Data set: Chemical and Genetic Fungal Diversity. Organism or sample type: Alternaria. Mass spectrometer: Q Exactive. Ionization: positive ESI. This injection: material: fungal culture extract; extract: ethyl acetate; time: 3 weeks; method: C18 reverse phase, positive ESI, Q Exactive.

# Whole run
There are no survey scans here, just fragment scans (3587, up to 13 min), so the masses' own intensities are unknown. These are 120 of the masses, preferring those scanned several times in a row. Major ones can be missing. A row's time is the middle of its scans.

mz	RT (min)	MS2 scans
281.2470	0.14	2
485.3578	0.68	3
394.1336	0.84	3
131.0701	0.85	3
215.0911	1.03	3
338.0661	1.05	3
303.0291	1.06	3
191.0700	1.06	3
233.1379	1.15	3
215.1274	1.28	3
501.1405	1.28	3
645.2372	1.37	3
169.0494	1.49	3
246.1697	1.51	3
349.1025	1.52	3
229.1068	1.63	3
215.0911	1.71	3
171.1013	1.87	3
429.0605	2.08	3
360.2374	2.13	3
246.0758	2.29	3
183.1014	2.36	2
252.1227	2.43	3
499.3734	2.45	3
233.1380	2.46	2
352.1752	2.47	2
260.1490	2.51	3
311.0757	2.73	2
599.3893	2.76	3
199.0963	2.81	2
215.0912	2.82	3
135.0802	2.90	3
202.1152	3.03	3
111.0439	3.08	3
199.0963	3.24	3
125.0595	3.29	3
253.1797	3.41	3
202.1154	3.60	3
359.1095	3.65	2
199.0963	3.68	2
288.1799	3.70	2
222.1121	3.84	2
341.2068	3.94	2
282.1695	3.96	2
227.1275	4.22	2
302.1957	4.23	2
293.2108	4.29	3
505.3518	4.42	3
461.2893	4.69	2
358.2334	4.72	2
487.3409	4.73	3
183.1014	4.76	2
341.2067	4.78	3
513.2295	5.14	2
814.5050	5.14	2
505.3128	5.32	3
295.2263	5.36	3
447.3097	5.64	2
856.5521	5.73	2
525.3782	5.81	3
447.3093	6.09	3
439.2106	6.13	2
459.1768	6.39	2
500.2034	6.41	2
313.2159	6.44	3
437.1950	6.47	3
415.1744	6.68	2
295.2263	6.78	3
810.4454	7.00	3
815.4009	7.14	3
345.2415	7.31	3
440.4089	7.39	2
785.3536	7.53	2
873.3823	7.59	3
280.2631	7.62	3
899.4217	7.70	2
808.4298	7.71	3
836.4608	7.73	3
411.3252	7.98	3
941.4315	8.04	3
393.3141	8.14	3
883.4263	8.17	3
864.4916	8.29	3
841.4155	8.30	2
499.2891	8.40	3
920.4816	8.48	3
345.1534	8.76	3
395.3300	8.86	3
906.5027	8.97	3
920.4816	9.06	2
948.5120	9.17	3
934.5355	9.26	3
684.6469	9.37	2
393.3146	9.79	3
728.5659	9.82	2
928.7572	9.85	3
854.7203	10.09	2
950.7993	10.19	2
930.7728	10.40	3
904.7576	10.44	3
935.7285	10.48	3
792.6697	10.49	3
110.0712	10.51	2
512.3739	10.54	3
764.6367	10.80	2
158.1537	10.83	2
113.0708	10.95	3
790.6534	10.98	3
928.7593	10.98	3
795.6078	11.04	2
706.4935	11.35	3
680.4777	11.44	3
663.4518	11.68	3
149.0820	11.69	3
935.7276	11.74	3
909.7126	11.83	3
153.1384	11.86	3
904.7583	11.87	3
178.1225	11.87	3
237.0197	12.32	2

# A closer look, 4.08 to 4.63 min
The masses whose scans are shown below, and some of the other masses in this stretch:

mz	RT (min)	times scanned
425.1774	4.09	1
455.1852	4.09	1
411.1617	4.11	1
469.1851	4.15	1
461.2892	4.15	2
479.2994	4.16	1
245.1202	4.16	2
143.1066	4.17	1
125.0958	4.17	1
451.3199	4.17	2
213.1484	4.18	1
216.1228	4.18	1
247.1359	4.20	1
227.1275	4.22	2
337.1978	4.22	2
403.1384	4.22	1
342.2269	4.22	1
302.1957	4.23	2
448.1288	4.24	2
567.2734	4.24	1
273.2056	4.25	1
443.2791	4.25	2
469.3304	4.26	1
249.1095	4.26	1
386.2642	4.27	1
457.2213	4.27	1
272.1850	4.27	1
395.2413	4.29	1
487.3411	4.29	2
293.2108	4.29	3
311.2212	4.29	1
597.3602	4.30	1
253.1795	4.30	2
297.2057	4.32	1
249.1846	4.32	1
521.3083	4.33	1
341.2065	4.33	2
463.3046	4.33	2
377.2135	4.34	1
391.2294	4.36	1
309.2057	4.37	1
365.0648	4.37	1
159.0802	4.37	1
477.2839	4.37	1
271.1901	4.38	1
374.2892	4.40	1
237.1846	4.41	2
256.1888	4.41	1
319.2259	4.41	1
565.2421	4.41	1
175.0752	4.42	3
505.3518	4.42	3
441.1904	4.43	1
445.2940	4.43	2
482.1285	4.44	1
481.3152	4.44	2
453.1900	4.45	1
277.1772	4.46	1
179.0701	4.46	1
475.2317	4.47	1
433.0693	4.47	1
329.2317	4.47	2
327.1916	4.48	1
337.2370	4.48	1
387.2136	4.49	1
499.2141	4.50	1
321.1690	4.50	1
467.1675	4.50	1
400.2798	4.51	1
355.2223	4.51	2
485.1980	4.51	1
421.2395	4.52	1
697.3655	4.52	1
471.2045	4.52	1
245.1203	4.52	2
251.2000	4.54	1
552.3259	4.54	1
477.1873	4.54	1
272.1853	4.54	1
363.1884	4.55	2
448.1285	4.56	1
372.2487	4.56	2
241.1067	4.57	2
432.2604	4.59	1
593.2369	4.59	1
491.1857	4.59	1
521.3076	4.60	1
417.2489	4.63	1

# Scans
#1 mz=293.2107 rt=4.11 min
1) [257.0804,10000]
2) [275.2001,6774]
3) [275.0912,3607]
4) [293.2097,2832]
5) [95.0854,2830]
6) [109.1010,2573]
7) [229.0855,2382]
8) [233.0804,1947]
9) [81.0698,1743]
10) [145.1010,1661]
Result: Ion formula C18H29O3+; adduct and structure open.
Annotated peaks: m/z 81.0698 C6H9+; m/z 95.0854 C7H11+ (C11H18O3 lost); m/z 109.1010 C8H13+ (C10H16O3 lost); m/z 145.1010 C11H13+ (C7H16O3 lost); m/z 275.2001 C18H27O2+ (H2O lost); m/z 293.2097 C18H29O3+ precursor

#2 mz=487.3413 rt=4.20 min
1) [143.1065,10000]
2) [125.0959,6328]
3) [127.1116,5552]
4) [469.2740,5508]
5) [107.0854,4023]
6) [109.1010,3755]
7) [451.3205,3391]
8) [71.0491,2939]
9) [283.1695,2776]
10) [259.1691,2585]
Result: Ion formula C30H47O5+; adduct and structure open.
Annotated peaks: m/z 71.0491 C4H7O+; m/z 107.0854 C8H11+; m/z 109.1010 C8H13+; m/z 125.0959 C8H13O+; m/z 127.1116 C8H15O+; m/z 143.1065 C8H15O2+; m/z 259.1691 C17H23O2+; m/z 283.1695 C19H23O2+; m/z 451.3205 C30H43O3+ (2 H2O lost)

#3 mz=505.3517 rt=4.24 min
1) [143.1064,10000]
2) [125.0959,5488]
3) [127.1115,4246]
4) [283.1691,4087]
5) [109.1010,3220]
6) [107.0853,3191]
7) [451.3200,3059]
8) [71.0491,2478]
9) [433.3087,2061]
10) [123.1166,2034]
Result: Ion C30H49O6+, likely [M+H]+ of C30H48O6; structure open.
Annotated peaks: m/z 71.0491 C4H7O+; m/z 107.0853 C8H11+; m/z 109.1010 C8H13+; m/z 123.1166 C9H15+; m/z 125.0959 C8H13O+; m/z 127.1115 C8H15O+; m/z 143.1064 C8H15O2+; m/z 433.3087 C30H41O2+; m/z 451.3200 C30H43O3+ (3 H2O lost)

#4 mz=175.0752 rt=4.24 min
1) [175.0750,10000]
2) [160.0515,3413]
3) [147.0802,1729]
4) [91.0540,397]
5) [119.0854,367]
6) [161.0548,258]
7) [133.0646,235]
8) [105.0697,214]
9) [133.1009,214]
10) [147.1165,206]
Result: Ion formula C11H11O2+; adduct and structure open.
Annotated peaks: m/z 91.0540 C7H7+ (C4H4O2 lost); m/z 105.0697 C8H9+ (C3H2O2 lost); m/z 119.0854 C9H11+ (C2O2 lost); m/z 133.0646 C9H9O+ (C2H2O lost); m/z 147.0802 C10H11O+ (CO lost); m/z 160.0515 C10H8O2+•; m/z 175.0750 C11H11O2+ precursor

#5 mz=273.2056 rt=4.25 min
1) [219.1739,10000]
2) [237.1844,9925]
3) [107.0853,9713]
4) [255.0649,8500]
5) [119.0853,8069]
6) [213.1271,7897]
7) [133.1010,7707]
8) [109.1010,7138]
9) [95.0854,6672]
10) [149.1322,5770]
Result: Ion C15H29O4+, likely [M+H]+ of C15H28O4; structure open.
Annotated peaks: m/z 95.0854 C7H11+ (C8H18O4 lost); m/z 107.0853 C8H11+; m/z 109.1010 C8H13+ (C7H16O4 lost); m/z 119.0853 C9H11+; m/z 133.1010 C10H13+; m/z 149.1322 C11H17+; m/z 219.1739 C15H23O+ (3 H2O lost); m/z 237.1844 C15H25O2+ (2 H2O lost)

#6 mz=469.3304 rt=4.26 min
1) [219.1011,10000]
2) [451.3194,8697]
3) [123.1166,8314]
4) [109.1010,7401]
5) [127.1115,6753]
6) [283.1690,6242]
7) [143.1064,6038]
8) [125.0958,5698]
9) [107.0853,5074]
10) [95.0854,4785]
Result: Ion formula C30H45O4+; adduct and structure open.
Annotated peaks: m/z 95.0854 C7H11+; m/z 107.0853 C8H11+; m/z 109.1010 C8H13+; m/z 123.1166 C9H15+; m/z 125.0958 C8H13O+; m/z 127.1115 C8H15O+; m/z 143.1064 C8H15O2+; m/z 219.1011 C13H15O3+; m/z 283.1690 C19H23O2+ (C11H22O2 lost); m/z 451.3194 C30H43O3+ (H2O lost)

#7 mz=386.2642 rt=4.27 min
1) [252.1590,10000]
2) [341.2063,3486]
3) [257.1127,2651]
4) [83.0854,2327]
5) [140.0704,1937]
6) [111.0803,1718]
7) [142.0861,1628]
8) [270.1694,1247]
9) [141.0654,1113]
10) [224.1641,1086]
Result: Ion formula C19H36N3O5+; adduct and structure open.
Annotated peaks: m/z 83.0854 C6H11+; m/z 111.0803 C7H11O+; m/z 140.0704 C7H10NO2+; m/z 141.0654 C6H9N2O2+; m/z 142.0861 C7H12NO2+; m/z 224.1641 C13H22NO2+ (C6H14N2O3 lost); m/z 252.1590 C14H22NO3+ (C5H14N2O2 lost); m/z 257.1127 C11H17N2O5+ (C8H19N lost); m/z 270.1694 C14H24NO4+ (C5H12N2O lost); m/z 341.2063 C17H29N2O5+ (C2H7N lost)

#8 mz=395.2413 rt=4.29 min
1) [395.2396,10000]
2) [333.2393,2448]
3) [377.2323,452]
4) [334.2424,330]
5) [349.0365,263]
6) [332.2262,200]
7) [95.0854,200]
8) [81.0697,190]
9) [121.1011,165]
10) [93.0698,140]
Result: Ion C20H36NaO6+, likely [M+Na]+ of C20H36O6; structure open.
Annotated peaks: m/z 81.0697 C6H9+; m/z 93.0698 C7H9+; m/z 95.0854 C7H11+; m/z 333.2393 C19H34NaO3+ (CH2O3 lost); m/z 395.2396 C20H36NaO6+ precursor
Possible structures for C20H36O6 [M+Na]+ (probability): CCC1OC(=O)CC(O)C(C)C(O)C(C)CC(C)C(=O)C(C)C(O)C1C 0.12; CCC1OC(=O)C(C)C(O)C(C)C(O)C(C)CC(C)C(=O)CC(O)C1C 0.08; 8,8a-Deoxyoleandolide, CC1CC(C)C(O)C(C)C(O)C(C)C(=O)OC(C)C(C)C(O)C(C)C1=O 0.04; something else 0.76

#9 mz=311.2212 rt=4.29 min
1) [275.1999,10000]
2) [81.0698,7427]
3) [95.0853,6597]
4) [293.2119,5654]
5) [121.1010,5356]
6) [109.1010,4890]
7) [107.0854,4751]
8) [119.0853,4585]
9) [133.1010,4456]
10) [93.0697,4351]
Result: Ion formula C18H31O4+; adduct and structure open. Class: Fatty Acyls.
Annotated peaks: m/z 81.0698 C6H9+; m/z 93.0697 C7H9+; m/z 95.0853 C7H11+; m/z 107.0854 C8H11+; m/z 109.1010 C8H13+; m/z 119.0853 C9H11+ (C9H20O4 lost); m/z 133.1010 C10H13+ (C8H18O4 lost); m/z 275.1999 C18H27O2+ (2 H2O lost)

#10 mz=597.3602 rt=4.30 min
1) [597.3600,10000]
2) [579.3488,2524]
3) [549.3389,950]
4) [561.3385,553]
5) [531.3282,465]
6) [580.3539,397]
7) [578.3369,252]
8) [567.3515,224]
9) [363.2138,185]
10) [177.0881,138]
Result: Ion C30H54NaO10+, likely [M+Na]+ of C30H54O10; structure open.
Annotated peaks: m/z 177.0881 C9H14NaO2+; m/z 363.2138 C19H32NaO5+; m/z 549.3389 C29H50NaO8+ (CH4O2 lost); m/z 579.3488 C30H52NaO9+ (H2O lost); m/z 597.3600 C30H54NaO10+ precursor

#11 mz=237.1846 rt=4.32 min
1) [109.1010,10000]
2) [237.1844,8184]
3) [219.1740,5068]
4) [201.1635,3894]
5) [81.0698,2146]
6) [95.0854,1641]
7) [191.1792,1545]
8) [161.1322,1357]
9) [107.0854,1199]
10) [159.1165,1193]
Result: Ion formula C15H25O2+; adduct and structure open.
Annotated peaks: m/z 81.0698 C6H9+ (C9H16O2 lost); m/z 95.0854 C7H11+ (C8H14O2 lost); m/z 107.0854 C8H11+ (C7H14O2 lost); m/z 109.1010 C8H13+ (C7H12O2 lost); m/z 159.1165 C12H15+; m/z 161.1322 C12H17+ (C3H8O2 lost); m/z 191.1792 C14H23+ (CH2O2 lost); m/z 201.1635 C15H21+ (2 H2O lost); m/z 219.1740 C15H23O+ (H2O lost); m/z 237.1844 C15H25O2+ precursor

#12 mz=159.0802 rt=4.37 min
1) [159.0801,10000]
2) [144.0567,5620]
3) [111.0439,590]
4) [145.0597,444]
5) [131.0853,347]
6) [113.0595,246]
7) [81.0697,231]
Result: Ion C11H11O+, likely [M+H]+ of C11H10O; structure open.
Annotated peaks: m/z 131.0853 C10H11+ (CO lost); m/z 144.0567 C10H8O+•; m/z 159.0801 C11H11O+ precursor
Possible structures for C11H10O [M+H]+ (probability): 2-methoxynaphthalene, COc1ccc2ccccc2c1 0.09; 1-methoxynaphthalene, COc1cccc2ccccc12 0.08; something else 0.83

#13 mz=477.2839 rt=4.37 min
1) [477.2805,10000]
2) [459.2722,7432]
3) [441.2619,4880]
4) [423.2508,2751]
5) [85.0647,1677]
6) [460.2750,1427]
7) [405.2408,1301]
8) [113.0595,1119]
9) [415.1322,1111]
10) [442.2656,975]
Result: Losses from the precursor: 2 H2O to 441.2619. By mass alone: 113.0595 C6H9O2+, 85.0647 C5H9O+.

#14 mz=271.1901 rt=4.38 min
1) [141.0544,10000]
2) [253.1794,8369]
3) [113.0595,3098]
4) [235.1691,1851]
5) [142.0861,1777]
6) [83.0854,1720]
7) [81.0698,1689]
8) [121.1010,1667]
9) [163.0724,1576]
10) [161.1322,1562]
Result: Ion C15H27O4+, likely [M+H]+ of C15H26O4; structure open.
Annotated peaks: m/z 81.0698 C6H9+ (C9H18O4 lost); m/z 83.0854 C6H11+ (C9H16O4 lost); m/z 113.0595 C6H9O2+ (C9H18O2 lost); m/z 141.0544 C7H9O3+ (C8H18O lost); m/z 161.1322 C12H17+; m/z 235.1691 C15H23O2+ (2 H2O lost); m/z 253.1794 C15H25O3+ (H2O lost)

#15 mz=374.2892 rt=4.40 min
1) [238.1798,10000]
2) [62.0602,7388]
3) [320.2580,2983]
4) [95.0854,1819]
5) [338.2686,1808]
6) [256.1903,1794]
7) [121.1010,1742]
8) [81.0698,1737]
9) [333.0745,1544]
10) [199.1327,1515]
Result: Ion C20H40NO5+, likely [M+H]+ of C20H39NO5; structure open. Class: Organonitrogen compounds.
Annotated peaks: m/z 62.0602 C2H8NO+; m/z 81.0698 C6H9+; m/z 95.0854 C7H11+; m/z 199.1327 C11H19O3+ (C9H21NO2 lost); m/z 256.1903 C14H26NO3+ (C6H14O2 lost); m/z 320.2580 C20H34NO2+ (3 H2O lost); m/z 338.2686 C20H36NO3+ (2 H2O lost)

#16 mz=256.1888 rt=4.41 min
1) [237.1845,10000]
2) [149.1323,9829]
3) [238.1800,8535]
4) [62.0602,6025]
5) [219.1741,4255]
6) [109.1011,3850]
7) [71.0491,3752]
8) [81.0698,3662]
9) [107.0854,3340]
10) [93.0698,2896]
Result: Tentative composition C14H26NO3+.
Annotated peaks: m/z 62.0602 C2H8NO+ (C12H18O2 lost); m/z 71.0491 C4H7O+ (C10H19NO2 lost); m/z 81.0698 C6H9+ (C8H17NO3 lost); m/z 93.0698 C7H9+ (C7H17NO3 lost); m/z 107.0854 C8H11+ (C6H15NO3 lost); m/z 109.1011 C8H13+ (C6H13NO3 lost); m/z 149.1323 C11H17+ (C3H9NO3 lost); m/z 238.1800 C14H24NO2+ (H2O lost)

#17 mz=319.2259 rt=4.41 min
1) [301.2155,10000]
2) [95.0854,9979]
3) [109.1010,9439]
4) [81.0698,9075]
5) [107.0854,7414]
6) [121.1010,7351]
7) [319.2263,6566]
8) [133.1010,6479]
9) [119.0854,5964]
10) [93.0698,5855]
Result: Ion formula C20H31O3+; adduct and structure open.
Annotated peaks: m/z 81.0698 C6H9+; m/z 93.0698 C7H9+; m/z 95.0854 C7H11+; m/z 107.0854 C8H11+; m/z 109.1010 C8H13+; m/z 119.0854 C9H11+; m/z 133.1010 C10H13+ (C10H18O3 lost); m/z 301.2155 C20H29O2+ (H2O lost); m/z 319.2263 C20H31O3+ precursor

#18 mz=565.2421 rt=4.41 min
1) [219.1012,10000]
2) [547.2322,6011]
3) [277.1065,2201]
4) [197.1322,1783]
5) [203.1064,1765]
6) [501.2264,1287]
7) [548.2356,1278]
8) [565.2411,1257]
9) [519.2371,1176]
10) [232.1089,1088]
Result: Tentative composition C32H37O9+.
Annotated peaks: m/z 197.1322 C15H17+; m/z 203.1064 C13H15O2+; m/z 219.1012 C13H15O3+; m/z 232.1089 C14H16O3+•; m/z 277.1065 C15H17O5+; m/z 501.2264 C31H33O6+ (CH2O2 + H2O lost); m/z 519.2371 C31H35O7+ (CH2O2 lost); m/z 547.2322 C32H35O8+ (H2O lost); m/z 565.2411 C32H37O9+ precursor

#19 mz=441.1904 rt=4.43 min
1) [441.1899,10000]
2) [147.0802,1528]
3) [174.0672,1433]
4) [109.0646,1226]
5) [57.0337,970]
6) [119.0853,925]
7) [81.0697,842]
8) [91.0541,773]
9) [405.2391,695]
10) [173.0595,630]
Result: Ion formula C25H29O7+; adduct and structure open.
Annotated peaks: m/z 57.0337 C3H5O+; m/z 81.0697 C6H9+; m/z 91.0541 C7H7+; m/z 109.0646 C7H9O+; m/z 119.0853 C9H11+; m/z 147.0802 C10H11O+; m/z 173.0595 C11H9O2+; m/z 174.0672 C11H10O2+•; m/z 441.1899 C25H29O7+ precursor

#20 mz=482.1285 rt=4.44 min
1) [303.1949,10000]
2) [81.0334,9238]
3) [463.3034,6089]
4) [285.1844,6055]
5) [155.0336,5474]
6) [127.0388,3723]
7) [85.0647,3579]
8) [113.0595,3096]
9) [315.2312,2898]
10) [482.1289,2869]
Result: Tentative composition C21H24NO12+. Another ion of the same compound would help confirm this.

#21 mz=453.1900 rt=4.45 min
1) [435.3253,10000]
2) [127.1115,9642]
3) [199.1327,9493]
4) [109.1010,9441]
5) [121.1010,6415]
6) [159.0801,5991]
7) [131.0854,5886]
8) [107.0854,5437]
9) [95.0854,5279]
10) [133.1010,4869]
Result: By mass alone: 133.1010 C10H13+, 131.0854 C10H11+, 127.1115 C8H15O+, 109.1010 C8H13+, 107.0854 C8H11+, 95.0854 C7H11+.

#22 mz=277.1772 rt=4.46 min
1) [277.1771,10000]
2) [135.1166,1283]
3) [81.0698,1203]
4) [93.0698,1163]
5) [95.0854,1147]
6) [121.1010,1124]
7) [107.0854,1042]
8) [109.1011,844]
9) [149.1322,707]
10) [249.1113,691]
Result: Tentative composition C15H26NaO3+.
Annotated peaks: m/z 81.0698 C6H9+ (C9H17NaO3 lost); m/z 93.0698 C7H9+ (C8H17NaO3 lost); m/z 95.0854 C7H11+ (C8H15NaO3 lost); m/z 107.0854 C8H11+ (C7H15NaO3 lost); m/z 109.1011 C8H13+ (C7H13NaO3 lost); m/z 135.1166 C10H15+ (C5H11NaO3 lost); m/z 149.1322 C11H17+ (C4H9NaO3 lost); m/z 277.1771 C15H26NaO3+ precursor

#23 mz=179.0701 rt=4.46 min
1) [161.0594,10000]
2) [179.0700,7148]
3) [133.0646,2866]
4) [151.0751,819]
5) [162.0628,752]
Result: [M+H]+ of C10H10O3; best candidate, uncertain: 4-Methoxycinnamic acid, COc1ccc(C=CC(=O)O)cc1. Class: Cinnamic acids and derivatives.
Annotated peaks: m/z 133.0646 C9H9O+ (CH2O2 lost); m/z 151.0751 C9H11O2+ (CO lost); m/z 161.0594 C10H9O2+ (H2O lost); m/z 179.0700 C10H11O3+ precursor
Possible structures for C10H10O3 [M+H]+ (probability): 4-Methoxycinnamic acid, COc1ccc(C=CC(=O)O)cc1 0.68; something else 0.32

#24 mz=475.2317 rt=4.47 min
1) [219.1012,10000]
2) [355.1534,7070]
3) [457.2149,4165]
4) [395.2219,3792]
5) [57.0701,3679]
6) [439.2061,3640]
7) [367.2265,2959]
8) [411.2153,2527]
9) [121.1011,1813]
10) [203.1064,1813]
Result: Tentative composition C26H35O8+.
Annotated peaks: m/z 57.0701 C4H9+; m/z 203.1064 C13H15O2+; m/z 219.1012 C13H15O3+; m/z 355.1534 C21H23O5+ (C5H12O3 lost); m/z 367.2265 C24H31O3+ (C2H4O5 lost); m/z 395.2219 C25H31O4+ (CH4O4 lost); m/z 411.2153 C25H31O5+ (CH2O2 + H2O lost)

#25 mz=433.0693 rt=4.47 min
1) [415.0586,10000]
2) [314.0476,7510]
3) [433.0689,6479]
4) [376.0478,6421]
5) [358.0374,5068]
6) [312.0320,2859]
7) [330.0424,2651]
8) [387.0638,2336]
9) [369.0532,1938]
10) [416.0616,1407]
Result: Likely iron adduct ion: FeC18H21N2O7+.

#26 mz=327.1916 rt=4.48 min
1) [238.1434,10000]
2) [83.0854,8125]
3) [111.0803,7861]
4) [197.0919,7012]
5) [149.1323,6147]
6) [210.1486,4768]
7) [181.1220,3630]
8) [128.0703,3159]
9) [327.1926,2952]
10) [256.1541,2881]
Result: Tentative composition C16H27N2O5+. Another ion of the same compound would help confirm this.
Annotated peaks: m/z 83.0854 C6H11+; m/z 111.0803 C7H11O+; m/z 128.0703 C6H10NO2+ (C10H17NO3 lost); m/z 149.1323 C11H17+ (C5H10N2O5 lost); m/z 181.1220 C11H17O2+ (C5H10N2O3 lost); m/z 197.0919 C9H13N2O3+ (C7H14O2 lost); m/z 210.1486 C12H20NO2+ (C4H7NO3 lost); m/z 238.1434 C13H20NO3+ (C3H7NO2 lost); m/z 256.1541 C13H22NO4+ (C3H5NO lost); m/z 327.1926 C16H27N2O5+ precursor

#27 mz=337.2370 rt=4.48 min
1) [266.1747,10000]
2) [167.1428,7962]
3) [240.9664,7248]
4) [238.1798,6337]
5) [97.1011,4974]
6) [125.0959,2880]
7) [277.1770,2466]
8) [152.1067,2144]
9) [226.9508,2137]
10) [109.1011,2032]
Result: Ion formula C20H33O4+; adduct and structure open.

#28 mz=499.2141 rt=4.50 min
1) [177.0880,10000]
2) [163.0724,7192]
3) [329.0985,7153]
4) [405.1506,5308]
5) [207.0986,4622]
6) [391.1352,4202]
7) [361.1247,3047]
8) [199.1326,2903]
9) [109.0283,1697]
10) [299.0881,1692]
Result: Ion C22H36NaO11+, likely [M+Na]+ of C22H36O11; structure open. Another ion of the same compound would help confirm this.
Annotated peaks: m/z 109.0283 C6H5O2+; m/z 163.0724 C8H12NaO2+; m/z 177.0880 C9H14NaO2+; m/z 199.1326 C11H19O3+; m/z 207.0986 C10H16NaO3+

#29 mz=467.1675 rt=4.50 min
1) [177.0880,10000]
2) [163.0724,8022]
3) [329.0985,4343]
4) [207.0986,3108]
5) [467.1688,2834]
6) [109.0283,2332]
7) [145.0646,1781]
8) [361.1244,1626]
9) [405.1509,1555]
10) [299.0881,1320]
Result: Tentative composition C26H27O8+. A better scan would help confirm this. Some main peaks are unassigned, so the spectrum may be mixed.

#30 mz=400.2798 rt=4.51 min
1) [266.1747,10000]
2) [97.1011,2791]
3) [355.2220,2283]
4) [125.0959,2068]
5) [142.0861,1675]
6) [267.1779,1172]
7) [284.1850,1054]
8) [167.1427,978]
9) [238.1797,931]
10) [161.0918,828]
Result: Losses from the precursor: C2H7N to 355.2220. Formula candidates: C20H38N3O5+, score 0.60. The first would be C20H37N3O5 as [M+H]+. Under C20H38N3O5+: assigned ions: 355.2220 C18H31N2O5+, 284.1850 C15H26NO4+, 266.1747 C15H24NO3+, 238.1797 C14H24NO2+, 167.1427 C11H19O+, 161.0918 C6H13N2O3+, 142.0861 C7H12NO2+, 125.0959 C8H13O+, 97.1011 C7H13+.

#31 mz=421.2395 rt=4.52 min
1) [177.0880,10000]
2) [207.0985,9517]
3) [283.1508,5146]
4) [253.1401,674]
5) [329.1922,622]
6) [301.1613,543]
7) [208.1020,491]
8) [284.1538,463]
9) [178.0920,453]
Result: [M+H]+ of C16H32N6O7, probably COCOCN(COC)c1nc(N(COC)COC)nc(N(COC)COC)n1.
Annotated peaks: m/z 177.0880 C7H9N6+; m/z 207.0985 C8H11N6O+; m/z 301.1613 C11H21N6O4+ (C5H12O3 lost); m/z 329.1922 C13H25N6O4+ (C3H8O3 lost)
Possible structures for C16H32N6O7 [M+H]+ (probability): COCOCN(COC)c1nc(N(COC)COC)nc(N(COC)COC)n1 0.76; something else 0.24

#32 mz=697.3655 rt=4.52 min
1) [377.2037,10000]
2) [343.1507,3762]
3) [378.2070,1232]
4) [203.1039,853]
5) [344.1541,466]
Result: Formula candidates: C36H54N2NaO10+, score 0.34.

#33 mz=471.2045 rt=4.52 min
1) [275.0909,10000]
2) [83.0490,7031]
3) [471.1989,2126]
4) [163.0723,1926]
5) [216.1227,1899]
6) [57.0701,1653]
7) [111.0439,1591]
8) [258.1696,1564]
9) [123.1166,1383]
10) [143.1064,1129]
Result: By mass alone: 143.1064 C8H15O2+, 123.1166 C9H15+, 111.0439 C6H7O2+, 83.0490 C5H7O+, 57.0701 C4H9+.

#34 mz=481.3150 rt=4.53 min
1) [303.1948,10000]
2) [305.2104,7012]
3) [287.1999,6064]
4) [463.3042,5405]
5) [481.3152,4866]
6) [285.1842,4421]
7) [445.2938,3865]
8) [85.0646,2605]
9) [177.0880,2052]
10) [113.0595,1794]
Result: Ion C27H45O7+, likely [M+H]+ of C27H44O7; structure open.
Annotated peaks: m/z 85.0646 C5H9O+; m/z 113.0595 C6H9O2+; m/z 287.1999 C19H27O2+ (C8H18O5 lost); m/z 303.1948 C19H27O3+ (C8H18O4 lost); m/z 305.2104 C19H29O3+ (C8H16O4 lost); m/z 445.2938 C27H41O5+ (2 H2O lost); m/z 463.3042 C27H43O6+ (H2O lost); m/z 481.3152 C27H45O7+ precursor

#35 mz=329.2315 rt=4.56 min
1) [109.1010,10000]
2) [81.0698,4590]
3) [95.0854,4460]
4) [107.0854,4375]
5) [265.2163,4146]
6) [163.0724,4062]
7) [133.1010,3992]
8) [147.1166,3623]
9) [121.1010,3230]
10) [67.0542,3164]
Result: Losses from the precursor: CH2O2 + H2O to 265.2163. By mass alone: 147.1166 C11H15+, 133.1010 C10H13+, 109.1010 C8H13+, 107.0854 C8H11+, 95.0854 C7H11+, 81.0698 C6H9+, 67.0542 C5H7+.

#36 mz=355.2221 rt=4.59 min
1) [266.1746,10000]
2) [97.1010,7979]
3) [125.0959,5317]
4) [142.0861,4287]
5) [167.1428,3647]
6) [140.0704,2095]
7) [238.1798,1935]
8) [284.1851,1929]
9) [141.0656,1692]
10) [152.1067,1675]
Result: Tentative composition C18H31N2O5+.
Annotated peaks: m/z 97.1010 C7H13+; m/z 125.0959 C8H13O+; m/z 140.0704 C7H10NO2+; m/z 141.0656 C6H9N2O2+; m/z 142.0861 C7H12NO2+; m/z 152.1067 C9H14NO+; m/z 167.1428 C11H19O+ (C7H12N2O4 lost); m/z 238.1798 C14H24NO2+ (C4H7NO3 lost); m/z 266.1746 C15H24NO3+ (C3H7NO2 lost); m/z 284.1851 C15H26NO4+ (C3H5NO lost)

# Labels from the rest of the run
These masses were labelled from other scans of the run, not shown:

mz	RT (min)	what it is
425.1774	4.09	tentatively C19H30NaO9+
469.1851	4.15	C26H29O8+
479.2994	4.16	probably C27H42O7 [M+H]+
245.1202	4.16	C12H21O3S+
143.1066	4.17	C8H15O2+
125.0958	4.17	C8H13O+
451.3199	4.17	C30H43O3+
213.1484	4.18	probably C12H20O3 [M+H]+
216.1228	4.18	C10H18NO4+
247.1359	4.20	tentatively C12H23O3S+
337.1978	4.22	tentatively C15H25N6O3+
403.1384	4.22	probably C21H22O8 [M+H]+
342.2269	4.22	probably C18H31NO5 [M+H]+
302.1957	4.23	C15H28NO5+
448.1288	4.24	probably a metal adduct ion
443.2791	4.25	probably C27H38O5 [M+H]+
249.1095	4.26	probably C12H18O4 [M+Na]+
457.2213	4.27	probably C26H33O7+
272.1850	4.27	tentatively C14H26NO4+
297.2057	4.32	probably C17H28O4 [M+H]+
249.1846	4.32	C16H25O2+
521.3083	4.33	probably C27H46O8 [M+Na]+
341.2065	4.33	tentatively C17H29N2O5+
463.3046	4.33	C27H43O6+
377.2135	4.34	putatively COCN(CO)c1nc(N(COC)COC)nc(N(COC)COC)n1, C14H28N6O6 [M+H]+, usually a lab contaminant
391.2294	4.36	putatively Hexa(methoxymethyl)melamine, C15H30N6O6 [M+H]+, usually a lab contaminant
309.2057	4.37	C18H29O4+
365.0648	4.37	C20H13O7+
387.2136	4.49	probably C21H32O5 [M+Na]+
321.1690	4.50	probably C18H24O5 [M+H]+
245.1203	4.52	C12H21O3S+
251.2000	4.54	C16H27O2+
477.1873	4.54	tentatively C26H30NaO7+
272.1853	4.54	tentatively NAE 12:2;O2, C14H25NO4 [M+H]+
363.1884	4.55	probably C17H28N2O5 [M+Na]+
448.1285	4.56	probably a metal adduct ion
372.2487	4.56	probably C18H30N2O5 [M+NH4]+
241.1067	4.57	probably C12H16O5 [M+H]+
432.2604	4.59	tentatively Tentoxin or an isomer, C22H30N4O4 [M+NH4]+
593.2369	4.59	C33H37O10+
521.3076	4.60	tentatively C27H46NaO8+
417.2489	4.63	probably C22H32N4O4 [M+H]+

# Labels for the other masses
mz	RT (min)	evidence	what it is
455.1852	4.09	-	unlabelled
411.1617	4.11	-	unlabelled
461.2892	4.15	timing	probably [M+H-H2O]+ of the molecule that gives 479.2994 (C27H42O7)
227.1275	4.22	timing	probably [M+H]+ of the molecule that gives 249.1095 (C12H18O4)
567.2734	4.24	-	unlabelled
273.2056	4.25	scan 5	probably C15H28O4 [M+H]+
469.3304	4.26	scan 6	C30H45O4+
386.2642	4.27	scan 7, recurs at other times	C19H36N3O5+ (perhaps background, or a peak's tail)
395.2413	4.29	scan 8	probably C20H36O6 [M+Na]+
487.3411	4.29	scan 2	C30H47O5+
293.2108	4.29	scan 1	C18H29O3+
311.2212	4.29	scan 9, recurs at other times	C18H31O4+ (perhaps background, or a peak's tail)
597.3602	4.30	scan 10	probably C30H54O10 [M+Na]+
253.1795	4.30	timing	probably [M+H-H2O]+ of the molecule that gives 271.1901 (C15H26O4)
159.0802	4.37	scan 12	probably C11H10O [M+H]+
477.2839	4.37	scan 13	unlabelled
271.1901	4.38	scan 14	probably C15H26O4 [M+H]+
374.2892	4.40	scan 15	probably C20H39NO5 [M+H]+
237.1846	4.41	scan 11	C15H25O2+
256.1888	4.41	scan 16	tentatively C14H26NO3+
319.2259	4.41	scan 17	C20H31O3+
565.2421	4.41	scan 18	tentatively C32H37O9+
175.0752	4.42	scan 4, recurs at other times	C11H11O2+ (perhaps background, or a peak's tail)
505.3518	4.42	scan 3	probably C30H48O6 [M+H]+
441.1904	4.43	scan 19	C25H29O7+
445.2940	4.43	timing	probably [M+H-2H2O]+ of the molecule that gives 481.3152 (C27H44O7)
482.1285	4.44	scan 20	tentatively C21H24NO12+
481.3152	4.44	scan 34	probably C27H44O7 [M+H]+
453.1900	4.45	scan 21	unlabelled
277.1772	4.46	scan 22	tentatively C15H26NaO3+
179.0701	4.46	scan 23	tentatively 4-Methoxycinnamic acid, C10H10O3 [M+H]+
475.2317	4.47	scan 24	tentatively C26H35O8+
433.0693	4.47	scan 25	probably an iron adduct ion
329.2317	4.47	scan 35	unlabelled
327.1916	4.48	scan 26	tentatively C16H27N2O5+
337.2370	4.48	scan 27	probably C20H33O4+
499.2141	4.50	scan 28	probably C22H36O11 [M+Na]+
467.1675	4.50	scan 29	tentatively C26H27O8+ (the spectrum may be mixed)
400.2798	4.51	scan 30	unlabelled
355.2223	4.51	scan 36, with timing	probably [M+H]+ of the molecule that gives 372.2487 (C18H30N2O5)
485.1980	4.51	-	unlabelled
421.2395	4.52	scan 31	likely COCOCN(COC)c1nc(N(COC)COC)nc(N(COC)COC)n1, C16H32N6O7 [M+H]+, usually a lab contaminant
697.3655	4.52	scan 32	unlabelled
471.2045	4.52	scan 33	unlabelled
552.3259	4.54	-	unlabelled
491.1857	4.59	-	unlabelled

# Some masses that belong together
- At 4.16 min, 2 masses probably come from one molecule, C27H42O7: 479.2994 [M+H]+ and 461.2892 [M+H-H2O]+.
- At 4.26 min, 2 masses probably come from one molecule, C12H18O4: 249.1095 [M+Na]+ and 227.1275 [M+H]+.
- At 4.38 min, 2 masses probably come from one molecule, C15H26O4: 271.1901 [M+H]+ and 253.1795 [M+H-H2O]+.
- At 4.44 min, 2 masses probably come from one molecule, C27H44O7: 481.3152 [M+H]+ and 445.2940 [M+H-2H2O]+.
- At 4.56 min, 2 masses probably come from one molecule, C18H30N2O5: 372.2487 [M+NH4]+ and 355.2223 [M+H]+.